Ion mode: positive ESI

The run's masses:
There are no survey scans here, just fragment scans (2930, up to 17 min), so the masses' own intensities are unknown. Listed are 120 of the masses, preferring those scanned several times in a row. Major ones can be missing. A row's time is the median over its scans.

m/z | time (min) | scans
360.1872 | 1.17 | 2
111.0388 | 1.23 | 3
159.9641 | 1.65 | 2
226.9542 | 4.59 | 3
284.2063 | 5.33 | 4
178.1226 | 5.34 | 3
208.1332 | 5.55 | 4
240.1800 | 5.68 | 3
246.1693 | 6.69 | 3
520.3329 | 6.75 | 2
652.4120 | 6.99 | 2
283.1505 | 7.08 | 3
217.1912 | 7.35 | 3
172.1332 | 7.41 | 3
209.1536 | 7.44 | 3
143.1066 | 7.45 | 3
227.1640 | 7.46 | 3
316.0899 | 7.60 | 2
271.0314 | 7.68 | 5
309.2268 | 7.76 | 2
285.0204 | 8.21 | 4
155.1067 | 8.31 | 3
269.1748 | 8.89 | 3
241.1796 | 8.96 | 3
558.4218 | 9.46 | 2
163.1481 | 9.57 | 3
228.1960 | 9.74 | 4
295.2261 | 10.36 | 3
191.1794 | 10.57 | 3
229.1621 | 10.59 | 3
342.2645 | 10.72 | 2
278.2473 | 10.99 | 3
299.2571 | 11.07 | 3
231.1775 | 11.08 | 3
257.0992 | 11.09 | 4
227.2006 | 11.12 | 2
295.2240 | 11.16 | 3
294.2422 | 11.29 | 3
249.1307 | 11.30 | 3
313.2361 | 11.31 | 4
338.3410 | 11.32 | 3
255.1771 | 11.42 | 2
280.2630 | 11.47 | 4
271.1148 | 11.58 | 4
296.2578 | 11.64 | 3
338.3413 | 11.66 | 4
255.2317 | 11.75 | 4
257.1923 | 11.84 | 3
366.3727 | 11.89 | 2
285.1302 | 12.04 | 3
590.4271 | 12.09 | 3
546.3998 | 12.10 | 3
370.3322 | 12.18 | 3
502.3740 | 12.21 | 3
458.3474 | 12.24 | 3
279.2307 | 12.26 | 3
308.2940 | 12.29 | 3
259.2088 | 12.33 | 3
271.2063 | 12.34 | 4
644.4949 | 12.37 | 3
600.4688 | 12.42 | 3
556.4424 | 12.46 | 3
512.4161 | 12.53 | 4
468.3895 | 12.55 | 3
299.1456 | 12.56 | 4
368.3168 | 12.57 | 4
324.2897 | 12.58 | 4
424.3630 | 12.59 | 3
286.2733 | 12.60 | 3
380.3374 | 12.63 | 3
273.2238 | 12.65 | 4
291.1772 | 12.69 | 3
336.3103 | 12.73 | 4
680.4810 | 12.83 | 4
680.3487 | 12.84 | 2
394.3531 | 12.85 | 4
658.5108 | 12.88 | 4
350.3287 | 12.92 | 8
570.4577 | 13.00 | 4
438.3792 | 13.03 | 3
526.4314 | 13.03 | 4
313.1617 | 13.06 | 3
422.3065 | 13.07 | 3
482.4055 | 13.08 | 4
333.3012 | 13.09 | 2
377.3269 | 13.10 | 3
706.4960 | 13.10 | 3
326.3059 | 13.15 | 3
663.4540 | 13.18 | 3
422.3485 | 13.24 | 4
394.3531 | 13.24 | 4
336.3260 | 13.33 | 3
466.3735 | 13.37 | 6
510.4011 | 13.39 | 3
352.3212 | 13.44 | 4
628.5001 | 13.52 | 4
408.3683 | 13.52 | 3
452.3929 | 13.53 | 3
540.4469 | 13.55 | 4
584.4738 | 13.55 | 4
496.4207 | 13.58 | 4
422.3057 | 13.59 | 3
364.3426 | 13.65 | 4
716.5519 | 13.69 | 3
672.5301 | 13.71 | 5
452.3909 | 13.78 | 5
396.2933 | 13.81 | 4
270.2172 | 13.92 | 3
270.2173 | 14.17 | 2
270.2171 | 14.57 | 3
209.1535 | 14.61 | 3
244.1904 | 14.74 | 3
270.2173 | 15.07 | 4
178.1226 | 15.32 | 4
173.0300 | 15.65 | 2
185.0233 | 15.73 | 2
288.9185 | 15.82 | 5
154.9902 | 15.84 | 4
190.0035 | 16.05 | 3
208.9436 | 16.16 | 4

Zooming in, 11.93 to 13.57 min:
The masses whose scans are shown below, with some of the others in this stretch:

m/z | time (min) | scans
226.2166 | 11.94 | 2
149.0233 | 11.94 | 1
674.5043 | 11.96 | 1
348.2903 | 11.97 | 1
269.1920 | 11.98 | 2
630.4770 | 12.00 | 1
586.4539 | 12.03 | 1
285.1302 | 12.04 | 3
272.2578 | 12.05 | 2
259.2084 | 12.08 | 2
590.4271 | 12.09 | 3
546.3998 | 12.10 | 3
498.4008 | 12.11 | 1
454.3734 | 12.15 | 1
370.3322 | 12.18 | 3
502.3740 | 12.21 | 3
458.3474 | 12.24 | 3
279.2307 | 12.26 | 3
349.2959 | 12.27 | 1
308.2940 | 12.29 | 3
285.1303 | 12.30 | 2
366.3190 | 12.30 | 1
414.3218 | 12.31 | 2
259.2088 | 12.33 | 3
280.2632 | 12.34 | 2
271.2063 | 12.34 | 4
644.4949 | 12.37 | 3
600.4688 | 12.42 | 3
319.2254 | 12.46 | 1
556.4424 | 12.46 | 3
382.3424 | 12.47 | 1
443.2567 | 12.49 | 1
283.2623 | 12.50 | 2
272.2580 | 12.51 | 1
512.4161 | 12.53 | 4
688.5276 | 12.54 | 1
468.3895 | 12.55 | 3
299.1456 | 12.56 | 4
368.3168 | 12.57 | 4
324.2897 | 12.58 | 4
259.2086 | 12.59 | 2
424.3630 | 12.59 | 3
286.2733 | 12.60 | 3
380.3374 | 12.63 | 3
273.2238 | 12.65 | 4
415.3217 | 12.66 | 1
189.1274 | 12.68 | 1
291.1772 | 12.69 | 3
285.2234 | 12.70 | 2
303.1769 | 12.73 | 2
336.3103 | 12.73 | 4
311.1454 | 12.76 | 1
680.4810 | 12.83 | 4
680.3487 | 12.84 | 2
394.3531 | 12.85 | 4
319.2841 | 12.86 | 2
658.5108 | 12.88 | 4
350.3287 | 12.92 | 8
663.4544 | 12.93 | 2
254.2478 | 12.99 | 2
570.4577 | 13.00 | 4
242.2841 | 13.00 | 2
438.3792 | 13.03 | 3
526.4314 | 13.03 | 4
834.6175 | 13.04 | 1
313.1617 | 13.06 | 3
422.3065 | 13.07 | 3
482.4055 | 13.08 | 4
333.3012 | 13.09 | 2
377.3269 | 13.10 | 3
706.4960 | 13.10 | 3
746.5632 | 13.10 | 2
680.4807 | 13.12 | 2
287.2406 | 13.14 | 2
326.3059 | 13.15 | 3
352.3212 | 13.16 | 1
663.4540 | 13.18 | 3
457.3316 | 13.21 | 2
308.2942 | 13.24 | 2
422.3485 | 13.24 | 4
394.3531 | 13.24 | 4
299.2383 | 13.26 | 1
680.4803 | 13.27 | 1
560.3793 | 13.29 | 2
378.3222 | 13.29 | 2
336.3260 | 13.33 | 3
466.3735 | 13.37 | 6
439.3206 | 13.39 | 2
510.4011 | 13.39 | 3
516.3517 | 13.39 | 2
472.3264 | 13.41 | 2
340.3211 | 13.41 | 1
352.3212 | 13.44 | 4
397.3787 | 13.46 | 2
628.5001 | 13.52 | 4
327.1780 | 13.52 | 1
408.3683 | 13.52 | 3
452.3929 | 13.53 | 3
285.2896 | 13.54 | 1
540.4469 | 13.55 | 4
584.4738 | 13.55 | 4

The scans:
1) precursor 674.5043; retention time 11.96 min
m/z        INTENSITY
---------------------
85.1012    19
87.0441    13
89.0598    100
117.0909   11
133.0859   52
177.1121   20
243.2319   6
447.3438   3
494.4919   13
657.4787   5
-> [M+NH4]+ of C33H68O12; a weak lead is CCCCCCCCCCCOCCOCCOCCOCCOCCOCCOCCOCCOCCOCCOCCO or something close to it.

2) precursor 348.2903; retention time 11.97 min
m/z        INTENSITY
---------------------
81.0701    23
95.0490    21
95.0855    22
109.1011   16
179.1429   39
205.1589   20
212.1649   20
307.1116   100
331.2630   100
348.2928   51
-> Precursor loses NH3 to 331.2630. Low-mass fragments fit 109.1011 C8H13+, 95.0855 C7H11+, 81.0701 C6H9+.

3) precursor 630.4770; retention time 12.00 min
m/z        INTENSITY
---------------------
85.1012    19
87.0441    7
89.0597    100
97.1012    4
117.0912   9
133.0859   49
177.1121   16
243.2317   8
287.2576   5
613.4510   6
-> [M+NH4]+ of C31H64O11; a weak lead is CCCCCCCCCCCOCCOCCOCCOCCOCCOCCOCCOCCOCCOCCO or something close to it. Likely class: Organooxygen compounds.

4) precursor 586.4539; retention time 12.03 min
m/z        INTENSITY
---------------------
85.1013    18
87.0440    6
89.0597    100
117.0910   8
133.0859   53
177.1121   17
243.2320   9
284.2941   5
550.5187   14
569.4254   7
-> [M+NH4]+ of C29H60O10; a weak lead is CCCCCCCCCCCOCCOCCOCCOCCOCCOCCOCCOCCOCCO or something close to it.

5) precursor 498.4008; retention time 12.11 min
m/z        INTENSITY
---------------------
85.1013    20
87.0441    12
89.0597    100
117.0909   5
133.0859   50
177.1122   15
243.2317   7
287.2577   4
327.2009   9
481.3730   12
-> [M+NH4]+ of C25H52O8; a weak lead is CCCCCCCCCCCOCCOCCOCCOCCOCCOCCOCCO or something close to it.

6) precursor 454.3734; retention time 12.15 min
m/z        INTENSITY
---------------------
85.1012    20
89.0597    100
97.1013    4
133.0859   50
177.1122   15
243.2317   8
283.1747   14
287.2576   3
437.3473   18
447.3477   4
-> [M+NH4]+ of C23H48O7; a weak lead is CCCCCCCCCCCOCCOCCOCCOCCOCCOCCO or something close to it. Likely class: Organooxygen compounds.

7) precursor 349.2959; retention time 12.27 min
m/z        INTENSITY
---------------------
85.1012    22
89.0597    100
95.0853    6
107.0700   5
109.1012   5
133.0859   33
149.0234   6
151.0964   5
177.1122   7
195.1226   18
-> [M+H]+ of C19H40O5; a weak lead is 2-[2-[2-(2-undecoxyethoxy)ethoxy]ethoxy]ethanol, CCCCCCCCCCCOCCOCCOCCOCCO or something close to it. Likely class: Organooxygen compounds.

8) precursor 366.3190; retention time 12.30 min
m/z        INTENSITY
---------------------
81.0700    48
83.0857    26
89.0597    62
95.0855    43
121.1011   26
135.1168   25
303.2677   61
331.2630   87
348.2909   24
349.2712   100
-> Best ion formula, uncertain: C19H44NO5+. This scan alone may not settle the call.
Chance of each structure for C19H40O5 [M+NH4]+:
  2-[2-[2-(2-undecoxyethoxy)ethoxy]ethoxy]ethanol, CCCCCCCCCCCOCCOCCOCCOCCO 0.22
  not listed 0.78

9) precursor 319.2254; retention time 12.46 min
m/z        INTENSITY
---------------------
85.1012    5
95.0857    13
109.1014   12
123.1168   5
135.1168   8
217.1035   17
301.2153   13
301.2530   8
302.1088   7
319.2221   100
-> Precursor loses H2O to 301.2153. Low-mass fragments fit 135.1168 C10H15+, 123.1168 C9H15+, 109.1014 C8H13+, 95.0857 C7H11+, 85.1012 C6H13+.

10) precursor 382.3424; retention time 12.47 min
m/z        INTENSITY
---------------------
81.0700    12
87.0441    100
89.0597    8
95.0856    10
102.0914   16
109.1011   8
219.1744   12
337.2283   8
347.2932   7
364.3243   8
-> Tentative formulas, best first: C22H44N3O2+ 0.26. Low-mass fragments fit 102.0914 C5H12NO+, 95.0856 C7H11+, 89.0597 C4H9O2+, 87.0441 C4H7O2+, 81.0700 C6H9+.

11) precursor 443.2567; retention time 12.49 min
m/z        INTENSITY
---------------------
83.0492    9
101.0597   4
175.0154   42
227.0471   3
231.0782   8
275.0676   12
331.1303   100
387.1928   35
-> Tentative formulas, best first: C23H40O6P+ 0.61. If right, neutral C23H39O6P, [M+H]+. Precursor loses C4H8 to 387.1928. Low-mass fragments fit 83.0492 C5H7O+.

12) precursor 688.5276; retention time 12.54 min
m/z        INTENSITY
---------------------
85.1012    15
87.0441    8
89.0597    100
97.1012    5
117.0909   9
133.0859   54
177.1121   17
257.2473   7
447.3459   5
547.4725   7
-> Low-mass fragments fit 133.0859 C6H13O3+, 89.0597 C4H9O2+, 87.0441 C4H7O2+, 85.1012 C6H13+.

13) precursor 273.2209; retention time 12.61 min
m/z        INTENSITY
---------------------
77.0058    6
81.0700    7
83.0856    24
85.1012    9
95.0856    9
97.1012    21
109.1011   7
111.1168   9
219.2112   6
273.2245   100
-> Tentative formulas, best first: C19H29O+ 0.89. Low-mass fragments fit 111.1168 C8H15+, 97.1012 C7H13+, 95.0856 C7H11+, 85.1012 C6H13+, 83.0856 C6H11+.

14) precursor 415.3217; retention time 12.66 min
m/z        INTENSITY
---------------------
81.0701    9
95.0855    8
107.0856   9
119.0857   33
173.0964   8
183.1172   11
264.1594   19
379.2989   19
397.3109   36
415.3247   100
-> Precursor loses H2O to 397.3109. Low-mass fragments fit 119.0857 C9H11+, 107.0856 C8H11+, 95.0855 C7H11+, 81.0701 C6H9+.

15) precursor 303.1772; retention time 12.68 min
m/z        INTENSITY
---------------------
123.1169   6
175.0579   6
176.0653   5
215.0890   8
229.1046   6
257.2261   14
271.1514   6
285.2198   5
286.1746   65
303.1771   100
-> Tentative formulas, best first: C19H27OS+ 0.12. Low-mass fragments fit 123.1169 C9H15+.

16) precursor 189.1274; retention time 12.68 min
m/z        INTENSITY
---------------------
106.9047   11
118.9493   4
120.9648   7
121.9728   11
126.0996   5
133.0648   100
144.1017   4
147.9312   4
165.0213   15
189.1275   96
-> Best ion formula, uncertain: C13H17O+.

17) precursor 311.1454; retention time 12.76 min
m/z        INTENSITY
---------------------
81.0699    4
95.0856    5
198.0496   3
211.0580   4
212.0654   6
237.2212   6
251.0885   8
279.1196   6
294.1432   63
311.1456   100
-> Precursor loses CH4O to 279.1196. Low-mass fragments fit 95.0856 C7H11+, 81.0699 C6H9+.

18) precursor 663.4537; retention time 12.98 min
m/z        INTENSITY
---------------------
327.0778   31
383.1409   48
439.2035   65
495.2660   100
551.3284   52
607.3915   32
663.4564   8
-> Tentative formulas, best first: C42H64O4P+ 0.57. If right, neutral C42H63O4P, [M+H]+. Precursor loses C4H8 to 607.3915.

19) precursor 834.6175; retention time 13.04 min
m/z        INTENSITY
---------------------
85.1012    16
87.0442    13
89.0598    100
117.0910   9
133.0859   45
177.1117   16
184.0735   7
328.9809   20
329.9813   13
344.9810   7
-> [M+NH4]+ of C41H84O15; a weak lead is CCCCCCCCCCCCCOCCOCCOCCOCCOCCOCCOCCOCCOCCOCCOCCOCCOCCOCCO or something close to it. Likely class: Organooxygen compounds.
Chance of each structure for C41H84O15 [M+NH4]+:
  CCCCCCCCCCCCCOCCOCCOCCOCCOCCOCCOCCOCCOCCOCCOCCOCCOCCOCCO 0.37
  CC(C)CCCCCCCCCCOCCOCCOCCOCCOCCOCCOCCOCCOCCOCCOCCOCCOCCOCCO 0.05
  not listed 0.58

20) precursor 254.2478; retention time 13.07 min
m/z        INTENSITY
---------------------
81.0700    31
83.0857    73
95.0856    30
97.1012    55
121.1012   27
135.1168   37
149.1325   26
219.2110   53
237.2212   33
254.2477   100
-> Likely formula C16H31NO ([M+H]+, ion C16H32NO+). Likely class: Fatty Acyls.

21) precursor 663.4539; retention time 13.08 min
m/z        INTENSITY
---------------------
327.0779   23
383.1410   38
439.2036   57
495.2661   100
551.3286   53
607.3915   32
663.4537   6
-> [M+H]+ of Tris(2,4-di-tert-butylphenyl)phosphate (C42H63O4P); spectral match. CC(C)(C)c1ccc(OP(=O)(Oc2ccc(C(C)(C)C)cc2C(C)(C)C)Oc2ccc(C(C)(C)C)cc2C(C)(C)C)c(C(C)(C)C)c1

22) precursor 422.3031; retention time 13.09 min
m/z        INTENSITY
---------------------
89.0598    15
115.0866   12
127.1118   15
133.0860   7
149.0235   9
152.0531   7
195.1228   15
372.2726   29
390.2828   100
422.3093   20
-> Low-mass fragments fit 133.0860 C6H13O3+, 127.1118 C8H15O+, 115.0866 C5H11N2O+, 89.0598 C4H9O2+.

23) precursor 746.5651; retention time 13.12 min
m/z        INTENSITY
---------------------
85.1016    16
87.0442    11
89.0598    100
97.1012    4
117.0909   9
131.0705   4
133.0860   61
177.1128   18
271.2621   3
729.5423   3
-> [M+NH4]+ of C37H76O13; a weak lead is CCCCCCCCCCCCCOCCOCCOCCOCCOCCOCCOCCOCCOCCOCCOCCOCCO or something close to it.
Chance of each structure for C37H76O13 [M+NH4]+:
  CCCCCCCCCCCCCOCCOCCOCCOCCOCCOCCOCCOCCOCCOCCOCCOCCO 0.37
  CC(C)CCCCCCCCCCOCCOCCOCCOCCOCCOCCOCCOCCOCCOCCOCCOCCO 0.04
  not listed 0.59

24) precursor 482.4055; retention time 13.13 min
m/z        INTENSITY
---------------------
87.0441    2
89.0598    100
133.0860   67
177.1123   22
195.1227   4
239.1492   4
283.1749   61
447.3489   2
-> Likely formula C25H52O7 ([M+NH4]+, ion C25H56NO7+). Likely class: Organooxygen compounds.
Chance of each structure for C25H52O7 [M+NH4]+:
  CCCCCCCCCCCCCOCCOCCOCCOCCOCCOCCO 0.27
  CCCCCCCCCCCC(C)OCCOCCOCCOCCOCCOCCO (in silico) 0.08
  not listed 0.65

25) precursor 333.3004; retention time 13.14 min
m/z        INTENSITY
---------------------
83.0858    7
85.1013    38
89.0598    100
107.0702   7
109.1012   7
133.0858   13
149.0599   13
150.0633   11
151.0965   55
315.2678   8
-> [M+H]+ of C19H40O4; a weak lead is 2-[2-(2-tridecoxyethoxy)ethoxy]ethanol, CCCCCCCCCCCCCOCCOCCOCCO or something close to it. Likely class: Organooxygen compounds.

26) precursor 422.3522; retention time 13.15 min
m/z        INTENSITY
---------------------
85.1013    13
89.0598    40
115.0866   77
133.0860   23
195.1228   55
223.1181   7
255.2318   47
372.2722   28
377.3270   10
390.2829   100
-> Low-mass fragments fit 133.0860 C6H13O3+, 115.0866 C5H11N2O+, 89.0598 C4H9O2+, 85.1013 C6H13+.

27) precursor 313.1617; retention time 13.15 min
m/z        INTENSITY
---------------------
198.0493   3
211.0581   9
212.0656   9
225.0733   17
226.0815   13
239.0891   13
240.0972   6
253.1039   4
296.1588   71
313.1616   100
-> Best ion formula, uncertain: C20H25OS+.

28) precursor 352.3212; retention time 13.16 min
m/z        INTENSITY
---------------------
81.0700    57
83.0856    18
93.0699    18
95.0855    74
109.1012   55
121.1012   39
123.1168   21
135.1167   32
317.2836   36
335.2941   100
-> Likely formula C22H38O2 ([M+NH4]+, ion C22H42NO2+).

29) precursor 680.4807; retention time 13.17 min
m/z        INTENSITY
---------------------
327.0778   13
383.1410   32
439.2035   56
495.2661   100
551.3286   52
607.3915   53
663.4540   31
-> Comes out with scan 21, and the two masses fit one molecule, C42H63O4P, as [M+H]+ there and [M+NH4]+ here. [M+NH4]+ of C42H63O4P, probably Tris(2,4-di-tert-butylphenyl)phosphate, CC(C)(C)c1ccc(OP(=O)(Oc2ccc(C(C)(C)C)cc2C(C)(C)C)Oc2ccc(C(C)(C)C)cc2C(C)(C)C)c(C(C)(C)C)c1. Likely class: Organic phosphoric acids and derivatives.
Chance of each structure for C42H63O4P [M+NH4]+:
  Tris(2,4-di-tert-butylphenyl)phosphate, CC(C)(C)c1ccc(OP(=O)(Oc2ccc(C(C)(C)C)cc2C(C)(C)C)Oc2ccc(C(C)(C)C)cc2C(C)(C)C)c(C(C)(C)C)c1 0.84
  not listed 0.16

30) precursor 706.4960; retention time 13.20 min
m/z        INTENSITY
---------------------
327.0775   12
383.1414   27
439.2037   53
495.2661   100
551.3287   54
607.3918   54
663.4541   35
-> Tentative formulas, best first: C44H69NO4P+ 0.09.

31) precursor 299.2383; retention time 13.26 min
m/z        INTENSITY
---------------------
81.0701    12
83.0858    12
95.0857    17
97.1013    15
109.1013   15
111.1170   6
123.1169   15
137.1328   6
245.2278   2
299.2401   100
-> Likely formula C18H34OS ([M+H]+, ion C18H35OS+).

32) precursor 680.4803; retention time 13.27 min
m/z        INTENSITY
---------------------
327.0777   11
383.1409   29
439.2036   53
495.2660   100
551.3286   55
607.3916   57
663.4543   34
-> [M+NH4]+ of C42H63O4P, probably Tris(2,4-di-tert-butylphenyl)phosphate, CC(C)(C)c1ccc(OP(=O)(Oc2ccc(C(C)(C)C)cc2C(C)(C)C)Oc2ccc(C(C)(C)C)cc2C(C)(C)C)c(C(C)(C)C)c1. Likely class: Organic phosphoric acids and derivatives.
Chance of each structure for C42H63O4P [M+NH4]+:
  Tris(2,4-di-tert-butylphenyl)phosphate, CC(C)(C)c1ccc(OP(=O)(Oc2ccc(C(C)(C)C)cc2C(C)(C)C)Oc2ccc(C(C)(C)C)cc2C(C)(C)C)c(C(C)(C)C)c1 0.84
  not listed 0.16

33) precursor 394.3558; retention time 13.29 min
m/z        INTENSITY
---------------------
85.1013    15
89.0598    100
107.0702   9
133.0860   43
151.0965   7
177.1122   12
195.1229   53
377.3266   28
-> Low-mass fragments fit 133.0860 C6H13O3+, 107.0702 C4H11O3+, 89.0598 C4H9O2+, 85.1013 C6H13+.

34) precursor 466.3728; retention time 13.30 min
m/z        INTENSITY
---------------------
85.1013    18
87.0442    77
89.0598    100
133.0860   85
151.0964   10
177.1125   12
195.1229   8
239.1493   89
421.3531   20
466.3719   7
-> Likely formula C24H48O7 ([M+NH4]+, ion C24H52NO7+). This scan alone may not settle the call.

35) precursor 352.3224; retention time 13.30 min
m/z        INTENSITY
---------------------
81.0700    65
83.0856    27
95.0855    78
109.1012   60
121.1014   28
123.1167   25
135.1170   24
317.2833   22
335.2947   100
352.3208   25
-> Likely formula C22H38O2 ([M+NH4]+, ion C22H42NO2+).

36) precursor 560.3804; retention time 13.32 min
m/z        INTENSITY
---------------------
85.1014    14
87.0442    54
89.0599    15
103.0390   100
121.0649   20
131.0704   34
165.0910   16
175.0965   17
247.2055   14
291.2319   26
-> [M+NH4]+ of C29H50O9; a weak lead is CCCCCCCCCc1ccc(OCCOCCOCCOCCOCCOCCOCC(=O)O)cc1 or something close to it.
Chance of each structure for C29H50O9 [M+NH4]+:
  CCCCCCCCCc1ccc(OCCOCCOCCOCCOCCOCCOCC(=O)O)cc1 0.36
  CCC(C)CCC(CC)c1ccc(OCCOCCOCCOCCOCCOCCOCC(=O)O)cc1 0.08
  not listed 0.56

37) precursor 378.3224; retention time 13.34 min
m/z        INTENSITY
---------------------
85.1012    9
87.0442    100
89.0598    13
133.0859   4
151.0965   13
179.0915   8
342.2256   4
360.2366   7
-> Likely formula C20H40O5 ([M+NH4]+, ion C20H44NO5+).

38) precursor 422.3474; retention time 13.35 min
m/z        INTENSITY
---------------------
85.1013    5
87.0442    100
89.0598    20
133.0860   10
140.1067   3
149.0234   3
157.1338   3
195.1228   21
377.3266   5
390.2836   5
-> Likely formula C22H44O6 ([M+NH4]+, ion C22H48NO6+).
Chance of each structure for C22H44O6 [M+NH4]+:
  2-[2-[2-(2-dodecoxyethoxy)ethoxy]ethoxy]ethyl acetate, CCCCCCCCCCCCOCCOCCOCCOCCOC(C)=O 0.23
  methyl 3-[2-[2-(2-dodecoxyethoxy)ethoxy]ethoxy]propanoate, CCCCCCCCCCCCOCCOCCOCCOCCC(=O)OC 0.14
  not listed 0.63

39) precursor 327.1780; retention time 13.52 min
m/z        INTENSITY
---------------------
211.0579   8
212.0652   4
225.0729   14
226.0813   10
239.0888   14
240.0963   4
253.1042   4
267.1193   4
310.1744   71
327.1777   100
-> Best ion formula, uncertain: C21H27OS+.

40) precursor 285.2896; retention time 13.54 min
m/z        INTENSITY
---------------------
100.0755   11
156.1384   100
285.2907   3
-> [M+H]+ of C17H36N2O; a weak lead is 1,1,3,3-Tetrabutylurea, CCCCN(CCCC)C(=O)N(CCCC)CCCC or something close to it.
Chance of each structure for C17H36N2O [M+H]+:
  1,1,3,3-Tetrabutylurea, CCCCN(CCCC)C(=O)N(CCCC)CCCC 0.22
  not listed 0.78

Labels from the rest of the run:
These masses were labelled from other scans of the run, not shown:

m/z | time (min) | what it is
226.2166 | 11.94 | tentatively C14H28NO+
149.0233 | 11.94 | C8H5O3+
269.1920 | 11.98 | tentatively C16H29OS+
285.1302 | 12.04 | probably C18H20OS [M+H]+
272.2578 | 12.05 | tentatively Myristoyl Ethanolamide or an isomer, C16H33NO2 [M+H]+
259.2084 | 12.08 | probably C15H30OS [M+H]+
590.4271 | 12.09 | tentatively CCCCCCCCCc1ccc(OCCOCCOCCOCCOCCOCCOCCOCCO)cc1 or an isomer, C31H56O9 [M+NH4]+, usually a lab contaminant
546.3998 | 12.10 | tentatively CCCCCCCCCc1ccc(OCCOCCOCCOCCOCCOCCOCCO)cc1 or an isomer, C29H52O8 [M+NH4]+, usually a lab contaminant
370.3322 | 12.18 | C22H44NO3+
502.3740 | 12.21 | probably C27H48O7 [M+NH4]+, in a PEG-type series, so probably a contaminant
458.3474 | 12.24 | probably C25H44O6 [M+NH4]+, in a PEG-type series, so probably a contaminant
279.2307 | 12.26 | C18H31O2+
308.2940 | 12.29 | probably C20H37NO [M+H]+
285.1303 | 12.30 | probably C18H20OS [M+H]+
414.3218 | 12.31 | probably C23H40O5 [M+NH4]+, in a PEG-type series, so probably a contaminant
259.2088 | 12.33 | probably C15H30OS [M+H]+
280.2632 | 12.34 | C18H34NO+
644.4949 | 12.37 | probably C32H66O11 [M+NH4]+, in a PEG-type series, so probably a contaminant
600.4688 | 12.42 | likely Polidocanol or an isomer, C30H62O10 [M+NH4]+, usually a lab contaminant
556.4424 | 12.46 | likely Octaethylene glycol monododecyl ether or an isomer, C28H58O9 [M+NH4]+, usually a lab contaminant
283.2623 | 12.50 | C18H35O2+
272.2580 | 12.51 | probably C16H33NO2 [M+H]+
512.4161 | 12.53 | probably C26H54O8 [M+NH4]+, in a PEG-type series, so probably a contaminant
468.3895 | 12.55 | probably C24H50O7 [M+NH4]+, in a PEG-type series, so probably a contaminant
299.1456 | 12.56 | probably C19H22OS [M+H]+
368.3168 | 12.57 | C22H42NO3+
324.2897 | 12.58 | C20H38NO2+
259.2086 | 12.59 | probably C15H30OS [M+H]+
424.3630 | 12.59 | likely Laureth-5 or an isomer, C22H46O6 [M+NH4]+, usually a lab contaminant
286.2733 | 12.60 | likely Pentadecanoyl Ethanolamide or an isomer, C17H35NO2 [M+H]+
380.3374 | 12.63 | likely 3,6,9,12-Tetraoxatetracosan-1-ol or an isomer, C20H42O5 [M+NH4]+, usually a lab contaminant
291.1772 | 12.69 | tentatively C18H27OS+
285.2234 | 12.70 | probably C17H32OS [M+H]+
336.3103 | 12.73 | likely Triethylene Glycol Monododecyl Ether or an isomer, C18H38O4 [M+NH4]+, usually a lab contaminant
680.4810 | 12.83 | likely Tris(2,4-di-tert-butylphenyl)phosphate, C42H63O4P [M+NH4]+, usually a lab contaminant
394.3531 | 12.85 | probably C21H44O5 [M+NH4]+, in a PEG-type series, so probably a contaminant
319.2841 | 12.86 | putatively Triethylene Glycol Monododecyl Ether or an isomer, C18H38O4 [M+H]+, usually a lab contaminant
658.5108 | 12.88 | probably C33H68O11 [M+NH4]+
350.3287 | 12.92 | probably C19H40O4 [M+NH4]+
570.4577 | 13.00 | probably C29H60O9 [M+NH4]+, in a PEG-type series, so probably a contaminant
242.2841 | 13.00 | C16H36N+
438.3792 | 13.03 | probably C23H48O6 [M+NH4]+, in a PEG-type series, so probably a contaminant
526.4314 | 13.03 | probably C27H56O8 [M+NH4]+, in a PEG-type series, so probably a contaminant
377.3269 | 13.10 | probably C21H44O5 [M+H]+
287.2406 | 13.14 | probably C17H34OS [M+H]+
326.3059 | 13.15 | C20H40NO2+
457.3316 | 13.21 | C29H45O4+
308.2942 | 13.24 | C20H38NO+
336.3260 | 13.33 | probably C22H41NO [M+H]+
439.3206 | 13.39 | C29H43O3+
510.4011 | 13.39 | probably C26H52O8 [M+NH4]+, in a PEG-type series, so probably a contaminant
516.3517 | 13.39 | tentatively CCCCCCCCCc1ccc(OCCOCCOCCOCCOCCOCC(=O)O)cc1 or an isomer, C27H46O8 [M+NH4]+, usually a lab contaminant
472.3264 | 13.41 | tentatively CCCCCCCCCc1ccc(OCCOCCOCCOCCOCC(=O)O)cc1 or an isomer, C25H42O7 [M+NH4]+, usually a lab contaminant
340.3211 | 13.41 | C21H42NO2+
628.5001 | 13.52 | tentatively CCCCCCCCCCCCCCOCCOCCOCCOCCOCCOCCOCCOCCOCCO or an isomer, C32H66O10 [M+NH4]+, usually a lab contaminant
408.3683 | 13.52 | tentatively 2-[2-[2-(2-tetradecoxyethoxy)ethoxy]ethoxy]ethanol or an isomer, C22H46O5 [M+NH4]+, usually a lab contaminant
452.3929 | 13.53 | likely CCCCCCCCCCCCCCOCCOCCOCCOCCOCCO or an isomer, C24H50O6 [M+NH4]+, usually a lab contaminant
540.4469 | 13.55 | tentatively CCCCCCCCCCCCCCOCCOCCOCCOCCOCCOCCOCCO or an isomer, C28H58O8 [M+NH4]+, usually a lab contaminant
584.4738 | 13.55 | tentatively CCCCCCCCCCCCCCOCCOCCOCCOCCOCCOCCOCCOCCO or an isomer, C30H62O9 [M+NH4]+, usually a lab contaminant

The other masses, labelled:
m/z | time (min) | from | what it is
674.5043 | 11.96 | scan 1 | tentatively CCCCCCCCCCCOCCOCCOCCOCCOCCOCCOCCOCCOCCOCCOCCO or an isomer, C33H68O12 [M+NH4]+, usually a lab contaminant
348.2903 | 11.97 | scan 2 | unknown
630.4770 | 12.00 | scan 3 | tentatively CCCCCCCCCCCOCCOCCOCCOCCOCCOCCOCCOCCOCCOCCO or an isomer, C31H64O11 [M+NH4]+, usually a lab contaminant
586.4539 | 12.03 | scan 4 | tentatively CCCCCCCCCCCOCCOCCOCCOCCOCCOCCOCCOCCOCCO or an isomer, C29H60O10 [M+NH4]+, usually a lab contaminant
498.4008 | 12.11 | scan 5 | tentatively CCCCCCCCCCCOCCOCCOCCOCCOCCOCCOCCO or an isomer, C25H52O8 [M+NH4]+, usually a lab contaminant
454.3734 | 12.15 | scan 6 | tentatively CCCCCCCCCCCOCCOCCOCCOCCOCCOCCO or an isomer, C23H48O7 [M+NH4]+, usually a lab contaminant
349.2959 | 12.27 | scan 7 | tentatively 2-[2-[2-(2-undecoxyethoxy)ethoxy]ethoxy]ethanol or an isomer, C19H40O5 [M+H]+, usually a lab contaminant
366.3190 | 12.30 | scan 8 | tentatively C19H44NO5+
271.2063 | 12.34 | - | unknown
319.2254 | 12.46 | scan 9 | unknown
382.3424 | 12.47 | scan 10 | unknown
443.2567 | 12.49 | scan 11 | unknown
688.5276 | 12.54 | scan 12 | unknown
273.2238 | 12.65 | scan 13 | unknown
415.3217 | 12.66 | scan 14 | unknown
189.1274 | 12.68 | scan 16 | tentatively C13H17O+
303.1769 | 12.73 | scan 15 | unknown
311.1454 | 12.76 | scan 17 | unknown
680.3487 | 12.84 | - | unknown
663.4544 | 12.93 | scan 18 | unknown
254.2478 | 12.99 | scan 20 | probably C16H31NO [M+H]+
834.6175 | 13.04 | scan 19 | tentatively CCCCCCCCCCCCCOCCOCCOCCOCCOCCOCCOCCOCCOCCOCCOCCOCCOCCOCCO or an isomer, C41H84O15 [M+NH4]+, usually a lab contaminant
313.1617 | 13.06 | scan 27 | tentatively C20H25OS+
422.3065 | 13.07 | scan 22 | unknown
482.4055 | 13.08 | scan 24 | probably C25H52O7 [M+NH4]+, in a PEG-type series, so probably a contaminant
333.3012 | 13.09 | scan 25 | tentatively 2-[2-(2-tridecoxyethoxy)ethoxy]ethanol or an isomer, C19H40O4 [M+H]+, usually a lab contaminant
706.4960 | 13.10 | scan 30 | unknown
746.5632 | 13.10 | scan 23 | tentatively CCCCCCCCCCCCCOCCOCCOCCOCCOCCOCCOCCOCCOCCOCCOCCOCCO or an isomer, C37H76O13 [M+NH4]+, usually a lab contaminant
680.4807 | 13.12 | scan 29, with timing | probably [M+NH4]+ of the molecule that gives 663.4540 (putatively Tris(2,4-di-tert-butylphenyl)phosphate), usually a lab contaminant
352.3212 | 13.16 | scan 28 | probably C22H38O2 [M+NH4]+
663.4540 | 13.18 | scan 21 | putatively Tris(2,4-di-tert-butylphenyl)phosphate, C42H63O4P [M+H]+, usually a lab contaminant
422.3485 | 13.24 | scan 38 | probably C22H44O6 [M+NH4]+, in a PEG-type series, so probably a contaminant
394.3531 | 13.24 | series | likely a PEG-type polymer or detergent, in a series with steps of C2H4O
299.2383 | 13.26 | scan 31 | probably C18H34OS [M+H]+
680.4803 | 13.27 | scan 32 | likely Tris(2,4-di-tert-butylphenyl)phosphate, C42H63O4P [M+NH4]+, usually a lab contaminant
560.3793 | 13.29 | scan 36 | tentatively CCCCCCCCCc1ccc(OCCOCCOCCOCCOCCOCCOCC(=O)O)cc1 or an isomer, C29H50O9 [M+NH4]+, usually a lab contaminant
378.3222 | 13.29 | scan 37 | probably C20H40O5 [M+NH4]+, in a PEG-type series, so probably a contaminant
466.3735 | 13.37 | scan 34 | probably C24H48O7 [M+NH4]+, in a PEG-type series, so probably a contaminant
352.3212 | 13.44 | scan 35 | probably C22H38O2 [M+NH4]+
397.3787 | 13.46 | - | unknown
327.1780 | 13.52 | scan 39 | tentatively C21H27OS+
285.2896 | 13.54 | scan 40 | tentatively 1,1,3,3-Tetrabutylurea or an isomer, C17H36N2O [M+H]+, usually a lab contaminant

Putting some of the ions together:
- At 13.18 min, 2 masses probably come from one molecule, putatively Tris(2,4-di-tert-butylphenyl)phosphate (C42H63O4P), usually a lab contaminant: 663.4540 [M+H]+ and 680.4807 [M+NH4]+.